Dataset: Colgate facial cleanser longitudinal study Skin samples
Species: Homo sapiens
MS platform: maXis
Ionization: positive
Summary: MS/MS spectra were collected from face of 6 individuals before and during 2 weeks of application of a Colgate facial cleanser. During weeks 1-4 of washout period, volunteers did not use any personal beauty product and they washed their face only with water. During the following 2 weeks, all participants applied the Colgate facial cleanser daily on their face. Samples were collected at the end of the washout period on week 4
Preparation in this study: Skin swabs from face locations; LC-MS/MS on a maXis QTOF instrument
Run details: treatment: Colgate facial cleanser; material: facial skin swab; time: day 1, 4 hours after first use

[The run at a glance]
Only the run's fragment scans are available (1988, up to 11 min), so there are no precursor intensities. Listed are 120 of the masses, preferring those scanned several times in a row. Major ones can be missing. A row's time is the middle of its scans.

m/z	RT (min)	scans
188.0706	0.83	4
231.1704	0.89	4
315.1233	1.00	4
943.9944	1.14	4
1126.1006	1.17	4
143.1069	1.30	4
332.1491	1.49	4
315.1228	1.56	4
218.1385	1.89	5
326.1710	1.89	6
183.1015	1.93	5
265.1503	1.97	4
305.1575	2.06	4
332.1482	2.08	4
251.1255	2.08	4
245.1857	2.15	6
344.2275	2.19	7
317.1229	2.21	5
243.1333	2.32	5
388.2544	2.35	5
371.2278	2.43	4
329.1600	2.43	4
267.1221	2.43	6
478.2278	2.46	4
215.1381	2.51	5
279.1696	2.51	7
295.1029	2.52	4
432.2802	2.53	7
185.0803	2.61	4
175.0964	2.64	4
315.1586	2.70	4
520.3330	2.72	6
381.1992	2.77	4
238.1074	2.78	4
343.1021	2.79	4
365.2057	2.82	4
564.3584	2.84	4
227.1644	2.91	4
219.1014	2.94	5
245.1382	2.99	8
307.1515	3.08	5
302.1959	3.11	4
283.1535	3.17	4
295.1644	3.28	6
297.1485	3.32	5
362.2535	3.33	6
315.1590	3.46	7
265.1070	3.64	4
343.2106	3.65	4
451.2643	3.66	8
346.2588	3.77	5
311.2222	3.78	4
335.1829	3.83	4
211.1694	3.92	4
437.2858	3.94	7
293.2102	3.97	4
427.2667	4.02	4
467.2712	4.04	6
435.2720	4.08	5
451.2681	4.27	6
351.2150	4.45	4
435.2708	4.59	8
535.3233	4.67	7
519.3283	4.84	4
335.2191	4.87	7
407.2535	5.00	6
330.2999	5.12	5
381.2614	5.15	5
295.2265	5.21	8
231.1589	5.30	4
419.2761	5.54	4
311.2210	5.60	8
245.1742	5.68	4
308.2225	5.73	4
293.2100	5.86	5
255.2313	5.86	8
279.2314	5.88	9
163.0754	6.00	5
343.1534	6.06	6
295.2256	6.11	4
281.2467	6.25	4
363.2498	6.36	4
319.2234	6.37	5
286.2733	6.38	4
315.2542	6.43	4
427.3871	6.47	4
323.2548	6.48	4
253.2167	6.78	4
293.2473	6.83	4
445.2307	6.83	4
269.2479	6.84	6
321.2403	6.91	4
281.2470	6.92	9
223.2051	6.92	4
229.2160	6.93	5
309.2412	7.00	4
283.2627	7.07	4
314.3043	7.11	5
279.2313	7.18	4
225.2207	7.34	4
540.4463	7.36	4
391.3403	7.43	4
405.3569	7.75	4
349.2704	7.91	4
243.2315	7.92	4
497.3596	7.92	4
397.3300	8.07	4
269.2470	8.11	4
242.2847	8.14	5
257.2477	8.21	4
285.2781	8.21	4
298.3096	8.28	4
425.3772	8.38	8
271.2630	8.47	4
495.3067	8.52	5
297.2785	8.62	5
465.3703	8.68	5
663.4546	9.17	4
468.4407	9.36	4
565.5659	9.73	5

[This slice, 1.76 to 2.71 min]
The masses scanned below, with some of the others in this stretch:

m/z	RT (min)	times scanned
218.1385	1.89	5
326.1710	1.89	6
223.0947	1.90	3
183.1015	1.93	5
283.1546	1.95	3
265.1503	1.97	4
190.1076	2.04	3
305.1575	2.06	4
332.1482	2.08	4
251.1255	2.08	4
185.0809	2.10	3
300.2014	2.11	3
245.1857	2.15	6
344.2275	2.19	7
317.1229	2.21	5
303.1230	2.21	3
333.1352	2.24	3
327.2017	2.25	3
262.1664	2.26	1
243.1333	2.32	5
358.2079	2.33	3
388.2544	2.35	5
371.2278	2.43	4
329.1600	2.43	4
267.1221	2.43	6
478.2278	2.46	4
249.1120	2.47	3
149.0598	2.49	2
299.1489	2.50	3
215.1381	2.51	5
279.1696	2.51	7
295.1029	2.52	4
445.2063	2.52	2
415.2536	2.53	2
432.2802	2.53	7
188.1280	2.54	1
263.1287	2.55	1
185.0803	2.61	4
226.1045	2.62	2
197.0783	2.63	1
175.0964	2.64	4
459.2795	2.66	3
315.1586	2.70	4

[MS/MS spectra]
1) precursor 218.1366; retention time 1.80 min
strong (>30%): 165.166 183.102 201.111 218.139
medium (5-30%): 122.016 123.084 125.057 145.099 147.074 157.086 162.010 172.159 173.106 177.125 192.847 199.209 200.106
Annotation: Ion formula C10H20NO4+; adduct and structure open. This scan alone may not settle the call.
Assigned peaks: 157.086 = C8H13O3+ (C2H7NO lost); 183.102 = C10H15O3+ (H2O + NH3 lost); 201.111 = C10H17O4+ (NH3 lost); 218.139 = C10H20NO4+ (precursor)

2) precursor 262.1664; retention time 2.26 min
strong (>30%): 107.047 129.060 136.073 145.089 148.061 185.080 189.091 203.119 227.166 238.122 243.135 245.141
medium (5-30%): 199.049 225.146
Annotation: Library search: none. No confident formula. Neutral losses: NH3 to 245.141.

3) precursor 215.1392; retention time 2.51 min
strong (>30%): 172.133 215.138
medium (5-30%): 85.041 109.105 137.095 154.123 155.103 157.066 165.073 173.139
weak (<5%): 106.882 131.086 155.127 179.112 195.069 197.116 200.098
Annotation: C10H19N2O3+; most likely C10H18N2O3 as [M+H]+. No structure assigned. This scan alone may not settle the call.
Assigned peaks: 85.041 = C3H5N2O+; 137.095 = C9H13O+ (CH6N2O2 lost); 154.123 = C9H16NO+ (CH3NO2 lost); 172.133 = C9H18NO2+ (HNCO lost); 215.138 = C10H19N2O3+ (precursor)
Structure candidates for C10H18N2O3 [M+H]+, most likely first: Dethiobiotin, CC1NC(=O)NC1CCCCCC(=O)O, p=0.25; other, p=0.75

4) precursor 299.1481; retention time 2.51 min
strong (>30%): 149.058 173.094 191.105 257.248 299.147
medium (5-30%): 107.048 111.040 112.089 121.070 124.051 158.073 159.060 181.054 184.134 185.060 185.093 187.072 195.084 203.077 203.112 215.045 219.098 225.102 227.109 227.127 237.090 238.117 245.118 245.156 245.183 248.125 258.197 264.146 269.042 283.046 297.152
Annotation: Ion formula probably C15H23O6+. This scan alone may not settle the call. Some main peaks are unassigned, so the spectrum may be mixed.

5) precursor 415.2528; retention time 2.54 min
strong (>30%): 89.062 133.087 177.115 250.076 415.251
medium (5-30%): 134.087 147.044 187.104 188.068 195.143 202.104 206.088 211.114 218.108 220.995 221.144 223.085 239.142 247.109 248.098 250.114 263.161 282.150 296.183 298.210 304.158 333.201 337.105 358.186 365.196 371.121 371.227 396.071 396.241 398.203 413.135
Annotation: Ion formula C18H39O10+; adduct and structure open. This scan alone may not settle the call. Some main peaks are unassigned, so the spectrum may be mixed.

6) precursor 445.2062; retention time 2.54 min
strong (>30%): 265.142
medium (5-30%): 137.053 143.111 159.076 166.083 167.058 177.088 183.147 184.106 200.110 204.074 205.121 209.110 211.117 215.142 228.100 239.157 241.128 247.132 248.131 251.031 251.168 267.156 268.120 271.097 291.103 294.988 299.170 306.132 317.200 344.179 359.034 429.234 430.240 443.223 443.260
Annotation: Ion formula C21H33O10+; adduct and structure open. This scan alone may not settle the call. Some main peaks are unassigned, so the spectrum may be mixed.

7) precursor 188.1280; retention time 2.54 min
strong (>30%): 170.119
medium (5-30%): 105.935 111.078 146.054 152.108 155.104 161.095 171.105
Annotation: Ion formula C9H18NO3+; adduct and structure open. This scan alone may not settle the call.

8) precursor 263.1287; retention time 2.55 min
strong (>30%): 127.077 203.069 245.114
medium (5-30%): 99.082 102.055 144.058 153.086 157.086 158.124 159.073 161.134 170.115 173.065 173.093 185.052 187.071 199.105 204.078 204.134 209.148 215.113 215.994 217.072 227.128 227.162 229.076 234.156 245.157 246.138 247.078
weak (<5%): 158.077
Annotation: Ion formula C15H19O4+; adduct and structure open. This scan alone may not settle the call. Some main peaks are unassigned, so the spectrum may be mixed.

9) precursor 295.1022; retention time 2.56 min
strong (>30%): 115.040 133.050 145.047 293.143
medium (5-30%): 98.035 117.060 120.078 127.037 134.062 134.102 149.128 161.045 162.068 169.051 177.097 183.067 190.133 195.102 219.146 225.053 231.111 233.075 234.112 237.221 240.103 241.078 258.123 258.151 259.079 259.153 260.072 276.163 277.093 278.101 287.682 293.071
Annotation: Ion formula C11H19O9+; adduct and structure open.

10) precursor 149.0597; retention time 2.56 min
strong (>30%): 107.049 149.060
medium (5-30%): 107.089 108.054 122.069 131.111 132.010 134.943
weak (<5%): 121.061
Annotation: Ion formula probably C9H9O2+.

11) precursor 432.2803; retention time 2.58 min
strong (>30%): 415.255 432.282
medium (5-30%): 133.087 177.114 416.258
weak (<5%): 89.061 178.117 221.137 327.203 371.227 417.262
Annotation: [M+NH4]+ of C18H38O10, probably Nonaethylene glycol, OCCOCCOCCOCCOCCOCCOCCOCCOCCO. Likely class: Organooxygen compounds.
Assigned peaks: 133.087 = C6H13O3+ (piece *CCOCCOCCO); 415.255 = C18H39O10+ (NH3 lost); 432.282 = C18H42NO10+ (precursor)
Structure candidates for C18H38O10 [M+NH4]+, most likely first: Nonaethylene glycol, OCCOCCOCCOCCOCCOCCOCCOCCOCCO, p=0.87; other, p=0.13

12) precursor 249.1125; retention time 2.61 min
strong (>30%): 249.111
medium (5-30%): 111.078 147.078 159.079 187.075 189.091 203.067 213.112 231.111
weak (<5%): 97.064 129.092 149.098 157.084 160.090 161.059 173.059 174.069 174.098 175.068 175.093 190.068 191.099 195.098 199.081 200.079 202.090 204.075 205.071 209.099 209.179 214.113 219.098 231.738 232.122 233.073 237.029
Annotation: Ion formula probably C14H17O4+.

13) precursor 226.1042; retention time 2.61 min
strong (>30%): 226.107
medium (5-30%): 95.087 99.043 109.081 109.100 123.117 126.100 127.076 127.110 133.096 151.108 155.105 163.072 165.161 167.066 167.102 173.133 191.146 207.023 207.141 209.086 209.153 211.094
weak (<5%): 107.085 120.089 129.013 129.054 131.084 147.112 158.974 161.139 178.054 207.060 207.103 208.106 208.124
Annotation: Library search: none. No confident formula. Small ions: 161.139 C6H17N4O+, 133.096 C5H13N2O2+, 95.087 C7H11+.

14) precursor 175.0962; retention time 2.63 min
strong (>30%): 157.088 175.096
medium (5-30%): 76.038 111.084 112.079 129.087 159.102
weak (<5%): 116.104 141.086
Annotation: Ion formula C8H15O4+; adduct and structure open. This scan alone may not settle the call.

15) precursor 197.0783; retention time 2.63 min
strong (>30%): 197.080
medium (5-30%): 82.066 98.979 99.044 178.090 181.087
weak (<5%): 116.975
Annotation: Ion formula probably C8H14NaO4+. This scan alone may not settle the call.

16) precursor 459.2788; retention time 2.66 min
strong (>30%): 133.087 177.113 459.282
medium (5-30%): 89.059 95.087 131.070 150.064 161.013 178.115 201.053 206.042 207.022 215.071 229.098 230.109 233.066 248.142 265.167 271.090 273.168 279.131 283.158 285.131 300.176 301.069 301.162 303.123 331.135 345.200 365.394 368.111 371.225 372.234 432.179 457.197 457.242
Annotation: [M+H]+ of C20H42O11, probably decaethylene glycol, OCCOCCOCCOCCOCCOCCOCCOCCOCCOCCO.

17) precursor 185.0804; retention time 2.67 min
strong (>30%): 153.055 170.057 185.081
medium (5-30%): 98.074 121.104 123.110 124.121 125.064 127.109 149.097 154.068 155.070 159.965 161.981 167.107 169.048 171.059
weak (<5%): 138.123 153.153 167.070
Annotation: C9H13O4+; most likely C9H12O4 as [M+H]+. No structure assigned.
Assigned peaks: 153.055 = C8H9O3+ (CH4O lost); 155.070 = C8H11O3+ (CH2O lost); 167.070 = C9H11O3+ (H2O lost); 169.048 = C8H9O4+ (CH4 lost); 185.081 = C9H13O4+ (precursor)
Structure candidates for C9H12O4 [M+H]+, most likely first: ubiquinol-0, COc1c(O)cc(C)c(O)c1OC, p=0.17; 2-methoxy-4,6-dimethylbenzene-1,3,5-triol, COc1c(O)c(C)c(O)c(C)c1O, p=0.05; 2,4-dimethoxy-6-methylbenzene-1,3-diol, COc1cc(C)c(O)c(OC)c1O, p=0.04; other, p=0.74

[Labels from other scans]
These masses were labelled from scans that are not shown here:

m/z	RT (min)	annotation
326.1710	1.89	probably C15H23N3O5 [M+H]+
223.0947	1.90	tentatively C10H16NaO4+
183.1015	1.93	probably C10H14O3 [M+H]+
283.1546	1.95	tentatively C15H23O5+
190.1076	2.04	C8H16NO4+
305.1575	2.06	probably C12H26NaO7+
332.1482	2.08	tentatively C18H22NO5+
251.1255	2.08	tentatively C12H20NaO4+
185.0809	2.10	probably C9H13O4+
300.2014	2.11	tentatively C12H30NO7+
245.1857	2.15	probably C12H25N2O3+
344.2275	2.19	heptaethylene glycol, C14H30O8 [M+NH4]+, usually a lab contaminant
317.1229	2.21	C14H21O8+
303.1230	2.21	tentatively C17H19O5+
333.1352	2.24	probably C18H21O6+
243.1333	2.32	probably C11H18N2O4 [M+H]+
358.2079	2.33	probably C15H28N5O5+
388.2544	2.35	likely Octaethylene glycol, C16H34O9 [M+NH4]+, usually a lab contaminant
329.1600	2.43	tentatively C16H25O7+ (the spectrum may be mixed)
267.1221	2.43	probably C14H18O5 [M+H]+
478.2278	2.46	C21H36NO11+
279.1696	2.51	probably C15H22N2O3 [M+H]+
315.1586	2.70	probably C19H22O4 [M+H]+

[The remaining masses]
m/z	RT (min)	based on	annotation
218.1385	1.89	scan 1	probably C10H20NO4+
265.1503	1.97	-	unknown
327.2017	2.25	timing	probably [M+H]+ of the molecule that gives 344.2275 (heptaethylene glycol), usually a lab contaminant
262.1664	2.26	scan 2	unknown
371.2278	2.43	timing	probably [M+H]+ of the molecule that gives 388.2544 (likely Octaethylene glycol), usually a lab contaminant
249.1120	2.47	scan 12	tentatively C14H17O4+
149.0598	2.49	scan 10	tentatively C9H9O2+
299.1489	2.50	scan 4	tentatively C15H23O6+ (the spectrum may be mixed)
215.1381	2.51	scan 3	probably C10H18N2O3 [M+H]+
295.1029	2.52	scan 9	probably C11H19O9+
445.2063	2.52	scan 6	probably C21H33O10+ (the spectrum may be mixed)
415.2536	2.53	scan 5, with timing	probably [M+H]+ of the molecule that gives 432.2802 (likely Nonaethylene glycol), usually a lab contaminant
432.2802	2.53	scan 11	likely Nonaethylene glycol, C18H38O10 [M+NH4]+, usually a lab contaminant
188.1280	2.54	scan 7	probably C9H18NO3+
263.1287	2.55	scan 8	probably C15H19O4+ (the spectrum may be mixed)
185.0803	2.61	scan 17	probably C9H12O4 [M+H]+
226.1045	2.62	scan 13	unknown
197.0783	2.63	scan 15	tentatively C8H14NaO4+
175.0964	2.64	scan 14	probably C8H15O4+
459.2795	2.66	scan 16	likely decaethylene glycol, C20H42O11 [M+H]+, usually a lab contaminant

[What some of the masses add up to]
- At 2.19 min, 2 masses probably come from one molecule, heptaethylene glycol (C14H30O8), usually a lab contaminant: 344.2275 [M+NH4]+ and 327.2017 [M+H]+.
- At 2.35 min, 2 masses probably come from one molecule, likely Octaethylene glycol (C16H34O9), usually a lab contaminant: 388.2544 [M+NH4]+ and 371.2278 [M+H]+.
- At 2.53 min, 2 masses probably come from one molecule, likely Nonaethylene glycol (C18H38O10), usually a lab contaminant: 432.2802 [M+NH4]+ and 415.2536 [M+H]+.